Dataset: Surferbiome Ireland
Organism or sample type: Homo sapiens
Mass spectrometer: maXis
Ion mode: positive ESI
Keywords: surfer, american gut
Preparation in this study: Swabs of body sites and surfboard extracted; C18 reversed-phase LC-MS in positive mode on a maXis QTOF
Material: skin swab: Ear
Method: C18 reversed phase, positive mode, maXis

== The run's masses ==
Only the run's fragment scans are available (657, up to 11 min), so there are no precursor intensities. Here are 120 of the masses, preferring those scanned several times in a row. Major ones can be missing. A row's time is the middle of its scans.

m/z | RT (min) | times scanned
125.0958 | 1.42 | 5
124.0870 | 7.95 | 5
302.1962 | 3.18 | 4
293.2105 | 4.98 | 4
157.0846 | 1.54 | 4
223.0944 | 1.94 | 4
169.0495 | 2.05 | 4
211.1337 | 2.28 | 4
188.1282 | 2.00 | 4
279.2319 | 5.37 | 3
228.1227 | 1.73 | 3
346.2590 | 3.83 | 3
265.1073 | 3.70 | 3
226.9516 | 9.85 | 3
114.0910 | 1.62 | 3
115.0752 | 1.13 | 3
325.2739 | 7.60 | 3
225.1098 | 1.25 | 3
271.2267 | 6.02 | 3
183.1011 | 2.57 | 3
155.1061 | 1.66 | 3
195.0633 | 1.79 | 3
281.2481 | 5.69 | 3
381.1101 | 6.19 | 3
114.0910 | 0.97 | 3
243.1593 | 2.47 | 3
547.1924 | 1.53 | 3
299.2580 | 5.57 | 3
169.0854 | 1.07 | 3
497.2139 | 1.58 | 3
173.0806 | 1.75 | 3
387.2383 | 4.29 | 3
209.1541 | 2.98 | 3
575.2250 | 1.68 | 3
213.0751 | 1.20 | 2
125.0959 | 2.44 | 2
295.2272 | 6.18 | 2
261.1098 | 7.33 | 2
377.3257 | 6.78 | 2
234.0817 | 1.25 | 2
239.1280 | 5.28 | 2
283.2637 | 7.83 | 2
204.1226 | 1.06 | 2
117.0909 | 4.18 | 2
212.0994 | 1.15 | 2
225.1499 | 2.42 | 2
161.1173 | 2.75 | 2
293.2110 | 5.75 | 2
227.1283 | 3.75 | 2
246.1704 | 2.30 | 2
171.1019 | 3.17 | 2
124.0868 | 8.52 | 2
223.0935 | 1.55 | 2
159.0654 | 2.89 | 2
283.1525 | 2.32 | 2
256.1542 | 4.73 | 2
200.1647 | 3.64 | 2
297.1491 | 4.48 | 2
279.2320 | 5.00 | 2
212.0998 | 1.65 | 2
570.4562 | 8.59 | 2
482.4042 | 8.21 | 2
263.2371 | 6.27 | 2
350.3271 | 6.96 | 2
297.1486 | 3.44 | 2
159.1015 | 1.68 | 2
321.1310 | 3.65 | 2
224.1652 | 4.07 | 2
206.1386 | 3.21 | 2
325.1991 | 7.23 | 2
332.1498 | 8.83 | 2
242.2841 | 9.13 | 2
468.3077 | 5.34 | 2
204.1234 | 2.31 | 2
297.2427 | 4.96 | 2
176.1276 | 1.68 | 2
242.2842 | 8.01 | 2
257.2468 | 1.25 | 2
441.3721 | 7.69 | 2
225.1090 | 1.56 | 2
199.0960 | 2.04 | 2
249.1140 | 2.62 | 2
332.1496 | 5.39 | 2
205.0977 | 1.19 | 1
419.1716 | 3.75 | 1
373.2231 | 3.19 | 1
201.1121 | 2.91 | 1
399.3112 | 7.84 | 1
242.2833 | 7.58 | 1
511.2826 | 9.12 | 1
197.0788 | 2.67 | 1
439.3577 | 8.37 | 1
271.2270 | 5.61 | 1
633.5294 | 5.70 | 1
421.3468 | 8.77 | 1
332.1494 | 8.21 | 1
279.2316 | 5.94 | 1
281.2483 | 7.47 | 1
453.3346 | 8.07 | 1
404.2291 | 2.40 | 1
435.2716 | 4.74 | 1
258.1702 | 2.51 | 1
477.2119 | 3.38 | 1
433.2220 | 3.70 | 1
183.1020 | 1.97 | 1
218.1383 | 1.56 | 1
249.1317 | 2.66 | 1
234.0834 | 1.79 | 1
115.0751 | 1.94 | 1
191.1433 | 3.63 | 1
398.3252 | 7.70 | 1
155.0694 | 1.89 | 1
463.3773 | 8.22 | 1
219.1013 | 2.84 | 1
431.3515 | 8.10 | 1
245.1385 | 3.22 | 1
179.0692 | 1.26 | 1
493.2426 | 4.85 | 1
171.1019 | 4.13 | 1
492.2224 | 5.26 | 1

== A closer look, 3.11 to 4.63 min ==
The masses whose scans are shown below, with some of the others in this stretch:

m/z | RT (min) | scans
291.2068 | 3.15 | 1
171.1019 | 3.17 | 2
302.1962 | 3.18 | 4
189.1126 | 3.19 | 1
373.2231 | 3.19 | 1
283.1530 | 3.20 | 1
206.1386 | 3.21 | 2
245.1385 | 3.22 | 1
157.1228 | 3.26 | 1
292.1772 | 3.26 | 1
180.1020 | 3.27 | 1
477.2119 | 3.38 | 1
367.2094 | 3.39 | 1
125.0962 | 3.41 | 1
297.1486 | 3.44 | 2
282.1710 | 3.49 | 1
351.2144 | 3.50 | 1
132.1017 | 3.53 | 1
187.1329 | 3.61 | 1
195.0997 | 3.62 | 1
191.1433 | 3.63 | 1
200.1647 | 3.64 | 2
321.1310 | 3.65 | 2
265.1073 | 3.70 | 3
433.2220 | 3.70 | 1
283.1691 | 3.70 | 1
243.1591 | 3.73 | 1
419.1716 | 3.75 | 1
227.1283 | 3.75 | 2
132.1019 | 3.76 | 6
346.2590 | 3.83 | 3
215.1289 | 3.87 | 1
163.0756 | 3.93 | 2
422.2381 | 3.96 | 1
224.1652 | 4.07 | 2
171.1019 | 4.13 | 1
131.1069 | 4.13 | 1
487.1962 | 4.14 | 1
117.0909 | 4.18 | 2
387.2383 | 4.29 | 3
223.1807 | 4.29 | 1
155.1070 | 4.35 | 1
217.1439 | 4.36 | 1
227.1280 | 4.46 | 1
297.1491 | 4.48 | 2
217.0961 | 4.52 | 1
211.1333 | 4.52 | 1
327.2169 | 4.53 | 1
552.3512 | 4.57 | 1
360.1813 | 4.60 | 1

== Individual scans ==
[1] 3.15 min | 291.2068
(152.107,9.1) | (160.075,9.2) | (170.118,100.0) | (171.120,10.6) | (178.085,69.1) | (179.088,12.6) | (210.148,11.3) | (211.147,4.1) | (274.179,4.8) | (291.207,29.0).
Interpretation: Ion formula probably C17H27N2O2+.
Peak formulas, by exact mass: m/z 152.107 C9H14NO+ | m/z 160.075 C10H10NO+ | m/z 170.118 C9H16NO2+ | m/z 178.085 C10H12NO2+ | m/z 210.148 C12H20NO2+ loss of C5H7N | m/z 211.147 C16H19+ | m/z 274.179 C17H24NO2+ loss of NH3 | m/z 291.207 C17H27N2O2+ (precursor)

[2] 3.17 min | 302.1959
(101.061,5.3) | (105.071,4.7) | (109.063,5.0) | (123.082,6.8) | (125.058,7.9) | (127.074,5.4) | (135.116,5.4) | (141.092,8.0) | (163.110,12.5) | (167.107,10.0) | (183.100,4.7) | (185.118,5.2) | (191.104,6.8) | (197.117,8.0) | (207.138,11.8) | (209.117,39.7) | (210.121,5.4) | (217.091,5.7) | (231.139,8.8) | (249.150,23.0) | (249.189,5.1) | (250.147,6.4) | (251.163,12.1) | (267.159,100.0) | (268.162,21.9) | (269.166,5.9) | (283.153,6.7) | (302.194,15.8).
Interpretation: Likely formula C15H24O5 ([M+NH4]+, ion C15H28NO5+).
Peak formulas, by exact mass: m/z 105.071 C8H9+ | m/z 135.116 C10H15+ | m/z 141.092 C8H13O2+ | m/z 167.107 C10H15O2+ | m/z 185.118 C10H17O3+ | m/z 197.117 C11H17O3+ | m/z 207.138 C13H19O2+ | m/z 209.117 C12H17O3+ | m/z 231.139 C15H19O2+ | m/z 249.150 C15H21O3+ loss of 2 H2O + NH3 | m/z 267.159 C15H23O4+ loss of H2O + NH3 | m/z 302.194 C15H28NO5+ (precursor)

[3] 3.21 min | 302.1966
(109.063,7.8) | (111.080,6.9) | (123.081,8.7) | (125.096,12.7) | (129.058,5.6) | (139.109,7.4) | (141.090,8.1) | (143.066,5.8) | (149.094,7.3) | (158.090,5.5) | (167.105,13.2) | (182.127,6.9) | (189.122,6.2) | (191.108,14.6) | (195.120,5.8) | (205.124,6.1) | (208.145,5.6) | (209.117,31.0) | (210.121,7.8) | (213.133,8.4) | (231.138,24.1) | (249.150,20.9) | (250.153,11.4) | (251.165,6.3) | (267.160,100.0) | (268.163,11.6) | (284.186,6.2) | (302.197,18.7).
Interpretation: Likely formula C15H24O5 ([M+NH4]+, ion C15H28NO5+).
Peak formulas, by exact mass: m/z 111.080 C7H11O+ | m/z 123.081 C8H11O+ | m/z 125.096 C8H13O+ | m/z 191.108 C12H15O2+ | m/z 209.117 C12H17O3+ | m/z 231.138 C15H19O2+ | m/z 267.160 C15H23O4+ loss of H2O + NH3 | m/z 284.186 C15H26NO4+ loss of H2O
Candidates for C15H24O5 [M+NH4]+, with the chance of each: Dihydroartemisinin, CC1CCC2C(C)C(O)OC3OC4(C)CCC1C32OO4: 0.12 | something else: 0.88

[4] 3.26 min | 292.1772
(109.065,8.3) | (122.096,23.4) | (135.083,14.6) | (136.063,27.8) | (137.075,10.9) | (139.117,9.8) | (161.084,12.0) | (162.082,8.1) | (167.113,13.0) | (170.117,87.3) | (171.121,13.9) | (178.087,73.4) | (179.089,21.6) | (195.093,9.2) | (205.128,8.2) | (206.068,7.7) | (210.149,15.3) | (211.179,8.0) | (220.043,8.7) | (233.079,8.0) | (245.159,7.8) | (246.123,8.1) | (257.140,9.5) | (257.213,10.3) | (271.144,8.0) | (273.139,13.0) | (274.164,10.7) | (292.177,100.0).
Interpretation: Precursor loses H2O + NH3 to 257.140. Low-mass fragments fit 122.096 C8H12N+.

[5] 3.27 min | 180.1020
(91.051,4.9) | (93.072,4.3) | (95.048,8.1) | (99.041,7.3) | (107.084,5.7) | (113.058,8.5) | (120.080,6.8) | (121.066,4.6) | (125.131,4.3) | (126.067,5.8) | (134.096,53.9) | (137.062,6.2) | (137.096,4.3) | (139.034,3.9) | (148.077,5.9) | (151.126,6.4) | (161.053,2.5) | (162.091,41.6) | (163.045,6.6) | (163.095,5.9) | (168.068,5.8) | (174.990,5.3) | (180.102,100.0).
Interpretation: Ion formula probably C10H14NO2+. This ion alone may not settle the call.
Peak formulas, by exact mass: m/z 95.048 C6H7O+ loss of C4H7NO | m/z 137.096 C9H13O+ loss of HNCO | m/z 162.091 C10H12NO+ loss of H2O | m/z 180.102 C10H14NO2+ (precursor)

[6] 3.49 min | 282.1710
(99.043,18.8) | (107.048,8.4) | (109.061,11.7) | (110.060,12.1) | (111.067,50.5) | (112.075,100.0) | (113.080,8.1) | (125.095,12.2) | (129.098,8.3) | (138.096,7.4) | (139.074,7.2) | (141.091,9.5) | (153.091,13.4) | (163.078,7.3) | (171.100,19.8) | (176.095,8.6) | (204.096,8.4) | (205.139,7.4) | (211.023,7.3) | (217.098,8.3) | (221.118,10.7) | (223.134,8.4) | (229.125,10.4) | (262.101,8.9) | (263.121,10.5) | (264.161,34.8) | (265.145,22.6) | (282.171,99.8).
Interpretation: Likely formula C15H23NO4 ([M+H]+, ion C15H24NO4+).
Peak formulas, by exact mass: m/z 99.043 C5H7O2+ | m/z 107.048 C7H7O+ | m/z 110.060 C6H8NO+ | m/z 112.075 C6H10NO+ | m/z 125.095 C8H13O+ | m/z 141.091 C8H13O2+ | m/z 153.091 C9H13O2+ | m/z 221.118 C13H17O3+ loss of C2H7NO | m/z 223.134 C13H19O3+ loss of C2H5NO | m/z 264.161 C15H22NO3+ loss of H2O | m/z 265.145 C15H21O4+ loss of NH3 | m/z 282.171 C15H24NO4+ (precursor)
Candidates for C15H23NO4 [M+H]+, with the chance of each: Cycloheximide, CC1CC(C)C(=O)C(C(O)CC2CC(=O)NC(=O)C2)C1: 0.43 | 11-azaartemisinin, CC1CCC2C(C)C(O)=NC3OC4(C)CCC1C32OO4: 0.03 | something else: 0.54

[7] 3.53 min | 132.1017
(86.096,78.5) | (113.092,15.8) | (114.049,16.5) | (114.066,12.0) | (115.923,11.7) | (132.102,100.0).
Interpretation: Likely formula C6H13NO2 ([M+H]+, ion C6H14NO2+). Likely class: Carboxylic acids and derivatives.
Peak formulas, by exact mass: m/z 86.096 C5H12N+ loss of CH2O2 | m/z 132.102 C6H14NO2+ (precursor)
Candidates for C6H13NO2 [M+H]+, with the chance of each: Isoleucine, CCC(C)C(N)C(=O)O: 0.26 | Leucine, CC(C)CC(N)C(=O)O: 0.04 | something else: 0.70

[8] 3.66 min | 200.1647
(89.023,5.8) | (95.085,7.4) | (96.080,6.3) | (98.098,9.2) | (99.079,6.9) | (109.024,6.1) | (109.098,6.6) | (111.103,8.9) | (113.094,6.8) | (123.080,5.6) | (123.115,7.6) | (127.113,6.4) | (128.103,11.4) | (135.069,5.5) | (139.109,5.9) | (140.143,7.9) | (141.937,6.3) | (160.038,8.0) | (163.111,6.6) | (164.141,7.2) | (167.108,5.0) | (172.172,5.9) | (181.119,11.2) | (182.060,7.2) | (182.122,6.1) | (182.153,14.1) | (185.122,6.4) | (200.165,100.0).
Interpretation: Likely formula C11H21NO2 ([M+H]+, ion C11H22NO2+).

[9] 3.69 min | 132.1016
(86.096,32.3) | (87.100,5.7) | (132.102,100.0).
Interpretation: Likely formula C6H13NO2 ([M+H]+, ion C6H14NO2+). Likely class: Carboxylic acids and derivatives.
Peak formulas, by exact mass: m/z 86.096 C5H12N+ loss of CH2O2 | m/z 132.102 C6H14NO2+ (precursor)
Candidates for C6H13NO2 [M+H]+, with the chance of each: Leucine, CC(C)CC(N)C(=O)O: 0.28 | Isoleucine, CCC(C)C(N)C(=O)O: 0.08 | something else: 0.64

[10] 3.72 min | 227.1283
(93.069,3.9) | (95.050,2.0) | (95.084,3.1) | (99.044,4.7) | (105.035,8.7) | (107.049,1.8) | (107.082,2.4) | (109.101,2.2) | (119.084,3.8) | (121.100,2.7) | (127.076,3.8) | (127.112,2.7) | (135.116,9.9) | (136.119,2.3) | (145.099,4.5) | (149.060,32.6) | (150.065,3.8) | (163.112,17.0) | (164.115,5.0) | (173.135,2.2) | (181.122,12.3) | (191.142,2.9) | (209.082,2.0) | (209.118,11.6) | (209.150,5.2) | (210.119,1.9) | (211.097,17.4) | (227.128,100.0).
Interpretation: The ion is C12H19O4+.
Peak formulas, by exact mass: m/z 93.069 C7H9+ | m/z 99.044 C5H7O2+ | m/z 107.049 C7H7O+ | m/z 109.101 C8H13+ | m/z 121.100 C9H13+ | m/z 127.076 C7H11O2+ | m/z 127.112 C8H15O+ | m/z 135.116 C10H15+ loss of C2H4O4 | m/z 149.060 C9H9O2+ | m/z 163.112 C11H15O+ loss of CH2O2 + H2O | m/z 181.122 C11H17O2+ loss of CH2O2 | m/z 209.118 C12H17O3+ loss of H2O | m/z 211.097 C11H15O4+ loss of CH4 | m/z 227.128 C12H19O4+ (precursor)

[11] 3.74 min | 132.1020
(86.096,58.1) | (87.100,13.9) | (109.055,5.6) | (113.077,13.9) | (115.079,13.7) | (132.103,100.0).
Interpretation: Likely formula C6H13NO2 ([M+H]+, ion C6H14NO2+).
Peak formulas, by exact mass: m/z 86.096 C5H12N+ loss of CH2O2 | m/z 132.103 C6H14NO2+ (precursor)
Candidates for C6H13NO2 [M+H]+, with the chance of each: Leucine, CC(C)CC(N)C(=O)O: 0.26 | Isoleucine, CCC(C)C(N)C(=O)O: 0.03 | something else: 0.71

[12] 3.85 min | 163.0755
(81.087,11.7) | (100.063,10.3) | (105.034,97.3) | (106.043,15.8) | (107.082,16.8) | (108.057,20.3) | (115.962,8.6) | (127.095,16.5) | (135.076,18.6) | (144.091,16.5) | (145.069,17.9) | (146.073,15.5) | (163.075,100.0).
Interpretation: The ion is C10H11O2+.
Peak formulas, by exact mass: m/z 105.034 C7H5O+ loss of C3H6O | m/z 108.057 C7H8O+• | m/z 146.073 C10H10O+• | m/z 163.075 C10H11O2+ (precursor)
Candidates for C10H10O2 [M+H]+, with the chance of each: 3-methyl-2,4-benzodioxepine, CC1OC=c2ccccc2=CO1: 0.17 | tricyclo[5.2.1.04,10]dec-8-ene-2,6-dione, O=C1CC2CC(=O)C3C=CC1C23: 0.14 | Benzoylacetone, CC(=O)CC(=O)c1ccccc1: 0.13 | something else: 0.56

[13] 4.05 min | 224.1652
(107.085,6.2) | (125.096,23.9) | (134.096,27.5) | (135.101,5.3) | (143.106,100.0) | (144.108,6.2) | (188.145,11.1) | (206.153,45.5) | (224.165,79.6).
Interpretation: Likely formula C13H21NO2 ([M+H]+, ion C13H22NO2+).
Peak formulas, by exact mass: m/z 107.085 C8H11+ | m/z 125.096 C8H13O+ loss of C5H9NO | m/z 134.096 C9H12N+ loss of C4H10O2 | m/z 143.106 C8H15O2+ loss of C5H7N | m/z 206.153 C13H20NO+ loss of H2O | m/z 224.165 C13H22NO2+ (precursor)

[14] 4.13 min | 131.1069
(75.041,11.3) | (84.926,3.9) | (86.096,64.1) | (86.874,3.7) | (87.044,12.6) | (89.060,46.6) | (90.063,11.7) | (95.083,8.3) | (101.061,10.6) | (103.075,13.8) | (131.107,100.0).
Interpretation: Precursor loses C2H4 to 103.075, C3H6 to 89.060. Low-mass fragments fit 89.060 C4H9O2+, 87.044 C4H7O2+. Possible markers: 89.060 (polyethylene glycol unit).

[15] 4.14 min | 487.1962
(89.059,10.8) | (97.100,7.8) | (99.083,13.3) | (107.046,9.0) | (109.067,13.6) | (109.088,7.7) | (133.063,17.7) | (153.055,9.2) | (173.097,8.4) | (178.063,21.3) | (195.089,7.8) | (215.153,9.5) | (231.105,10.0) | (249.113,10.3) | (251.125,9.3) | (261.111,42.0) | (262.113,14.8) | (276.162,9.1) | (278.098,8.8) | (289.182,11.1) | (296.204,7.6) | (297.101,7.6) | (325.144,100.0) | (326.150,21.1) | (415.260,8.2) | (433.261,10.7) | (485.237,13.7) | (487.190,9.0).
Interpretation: Precursor loses C6H10O5 to 325.144. Low-mass fragments fit 97.100 C7H13+, 89.059 C4H9O2+.

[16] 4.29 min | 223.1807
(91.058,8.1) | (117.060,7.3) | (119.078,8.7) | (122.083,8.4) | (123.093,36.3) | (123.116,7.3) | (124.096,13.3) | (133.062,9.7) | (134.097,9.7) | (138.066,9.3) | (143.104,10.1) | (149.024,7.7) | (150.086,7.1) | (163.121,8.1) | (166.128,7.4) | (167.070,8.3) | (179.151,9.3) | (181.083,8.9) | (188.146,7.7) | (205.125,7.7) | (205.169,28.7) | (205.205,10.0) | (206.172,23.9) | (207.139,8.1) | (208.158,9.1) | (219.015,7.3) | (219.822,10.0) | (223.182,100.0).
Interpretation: Likely formula C13H22N2O ([M+H]+, ion C13H23N2O+).

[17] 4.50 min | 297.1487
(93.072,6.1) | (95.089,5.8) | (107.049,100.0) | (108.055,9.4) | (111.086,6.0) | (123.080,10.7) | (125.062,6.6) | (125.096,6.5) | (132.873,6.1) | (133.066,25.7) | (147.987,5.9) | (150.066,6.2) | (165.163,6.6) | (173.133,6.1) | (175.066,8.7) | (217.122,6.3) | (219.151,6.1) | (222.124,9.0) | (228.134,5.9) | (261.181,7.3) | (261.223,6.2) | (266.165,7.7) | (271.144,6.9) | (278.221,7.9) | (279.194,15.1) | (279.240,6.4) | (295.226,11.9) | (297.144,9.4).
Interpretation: The ion is C19H21O3+.
Peak formulas, by exact mass: m/z 107.049 C7H7O+ | m/z 123.080 C8H11O+ | m/z 125.096 C8H13O+ | m/z 133.066 C9H9O+ | m/z 173.133 C13H17+ | m/z 217.122 C14H17O2+ loss of C5H4O
Candidates for C19H20O3 [M+H]+, with the chance of each: Platyphyllenone, O=C(C=CCCc1ccc(O)cc1)CCc1ccc(O)cc1: 0.19 | something else: 0.81

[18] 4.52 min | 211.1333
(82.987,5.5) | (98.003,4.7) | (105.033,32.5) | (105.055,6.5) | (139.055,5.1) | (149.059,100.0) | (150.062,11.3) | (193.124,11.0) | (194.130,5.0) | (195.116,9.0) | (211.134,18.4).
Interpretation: The ion is C12H19O3+. This scan alone may not settle the call.
Peak formulas, by exact mass: m/z 105.033 C7H5O+ | m/z 105.055 C4H9O3+ | m/z 149.059 C9H9O2+ | m/z 211.134 C12H19O3+ (precursor)

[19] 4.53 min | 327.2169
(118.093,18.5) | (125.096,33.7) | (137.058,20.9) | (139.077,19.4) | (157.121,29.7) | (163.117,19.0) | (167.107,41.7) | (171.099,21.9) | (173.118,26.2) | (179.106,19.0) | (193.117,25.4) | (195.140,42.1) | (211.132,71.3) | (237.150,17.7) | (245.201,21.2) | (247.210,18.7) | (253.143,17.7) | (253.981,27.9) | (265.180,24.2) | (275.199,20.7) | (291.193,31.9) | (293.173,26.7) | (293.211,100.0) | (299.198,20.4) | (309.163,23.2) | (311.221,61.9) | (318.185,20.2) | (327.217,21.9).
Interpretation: The ion is C18H31O5+.

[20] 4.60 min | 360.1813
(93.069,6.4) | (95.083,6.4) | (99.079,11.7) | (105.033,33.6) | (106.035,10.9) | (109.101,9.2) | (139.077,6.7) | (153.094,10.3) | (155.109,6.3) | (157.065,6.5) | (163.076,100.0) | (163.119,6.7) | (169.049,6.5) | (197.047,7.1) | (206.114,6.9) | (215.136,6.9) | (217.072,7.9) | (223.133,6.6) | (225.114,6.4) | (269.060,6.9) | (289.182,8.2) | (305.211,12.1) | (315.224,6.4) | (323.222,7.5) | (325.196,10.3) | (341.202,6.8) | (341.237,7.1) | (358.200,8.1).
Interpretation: Ion formula probably C20H26NO5+. Likely class: Benzene and substituted derivatives.
Peak formulas, by exact mass: m/z 105.033 C7H5O+ | m/z 109.101 C8H13+ | m/z 157.065 C11H9O+ | m/z 163.076 C10H11O2+ | m/z 169.049 C8H9O4+ | m/z 223.133 C13H19O3+

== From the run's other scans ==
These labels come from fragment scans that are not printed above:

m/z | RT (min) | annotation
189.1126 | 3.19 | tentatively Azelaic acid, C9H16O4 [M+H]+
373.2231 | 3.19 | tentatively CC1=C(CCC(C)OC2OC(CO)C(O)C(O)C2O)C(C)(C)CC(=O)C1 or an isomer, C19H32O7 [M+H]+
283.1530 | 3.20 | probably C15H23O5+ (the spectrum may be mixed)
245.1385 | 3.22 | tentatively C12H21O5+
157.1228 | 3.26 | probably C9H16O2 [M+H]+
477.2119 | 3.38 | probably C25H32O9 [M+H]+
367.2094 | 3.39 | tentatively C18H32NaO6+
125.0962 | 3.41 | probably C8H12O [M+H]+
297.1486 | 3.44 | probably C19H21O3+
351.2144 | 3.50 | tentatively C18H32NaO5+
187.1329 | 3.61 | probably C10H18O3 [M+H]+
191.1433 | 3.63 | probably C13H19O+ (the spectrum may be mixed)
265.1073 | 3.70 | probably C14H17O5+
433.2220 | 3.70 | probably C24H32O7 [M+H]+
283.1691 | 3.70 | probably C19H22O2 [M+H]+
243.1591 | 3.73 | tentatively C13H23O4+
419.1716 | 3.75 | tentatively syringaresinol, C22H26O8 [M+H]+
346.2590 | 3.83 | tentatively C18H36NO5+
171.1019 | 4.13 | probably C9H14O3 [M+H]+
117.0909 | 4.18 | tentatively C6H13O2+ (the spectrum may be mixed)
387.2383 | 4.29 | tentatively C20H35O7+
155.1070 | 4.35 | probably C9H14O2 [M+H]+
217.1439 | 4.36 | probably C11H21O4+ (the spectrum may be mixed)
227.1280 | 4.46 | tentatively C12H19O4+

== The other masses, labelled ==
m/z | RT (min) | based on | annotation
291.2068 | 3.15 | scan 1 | tentatively C17H27N2O2+
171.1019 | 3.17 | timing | probably [M+H-H2O]+ of the molecule that gives 189.1126 (tentatively Azelaic acid)
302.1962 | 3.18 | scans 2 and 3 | probably C15H24O5 [M+NH4]+
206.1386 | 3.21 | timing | probably [M+NH4]+ of the molecule that gives 189.1126 (tentatively Azelaic acid)
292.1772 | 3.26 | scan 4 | unknown
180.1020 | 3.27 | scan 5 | tentatively C10H14NO2+
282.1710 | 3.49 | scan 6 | probably C15H23NO4 [M+H]+
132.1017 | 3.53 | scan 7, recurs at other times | probably C6H13NO2 [M+H]+ (perhaps background, or a peak's tail)
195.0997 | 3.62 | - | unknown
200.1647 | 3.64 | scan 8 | probably C11H21NO2 [M+H]+
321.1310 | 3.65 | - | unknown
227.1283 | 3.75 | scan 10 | C12H19O4+
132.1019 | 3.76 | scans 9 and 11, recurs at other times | probably C6H13NO2 [M+H]+ (perhaps background, or a peak's tail)
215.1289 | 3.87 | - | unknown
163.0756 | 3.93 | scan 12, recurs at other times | C10H11O2+ (perhaps background, or a peak's tail)
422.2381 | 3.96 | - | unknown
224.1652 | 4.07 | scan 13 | probably C13H21NO2 [M+H]+
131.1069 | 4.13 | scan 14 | unknown
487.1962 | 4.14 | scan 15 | unknown
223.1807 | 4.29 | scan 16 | probably C13H22N2O [M+H]+
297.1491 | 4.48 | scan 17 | C19H21O3+
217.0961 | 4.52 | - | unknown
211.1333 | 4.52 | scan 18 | probably C12H19O3+
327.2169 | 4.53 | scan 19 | probably C18H31O5+
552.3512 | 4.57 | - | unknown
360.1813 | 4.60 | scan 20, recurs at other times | tentatively C20H26NO5+ (perhaps background, or a peak's tail)

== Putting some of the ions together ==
- At 3.19 min, 3 masses probably come from one molecule, tentatively Azelaic acid (C9H16O4): 189.1126 [M+H]+, 206.1386 [M+NH4]+ and 171.1019 [M+H-H2O]+.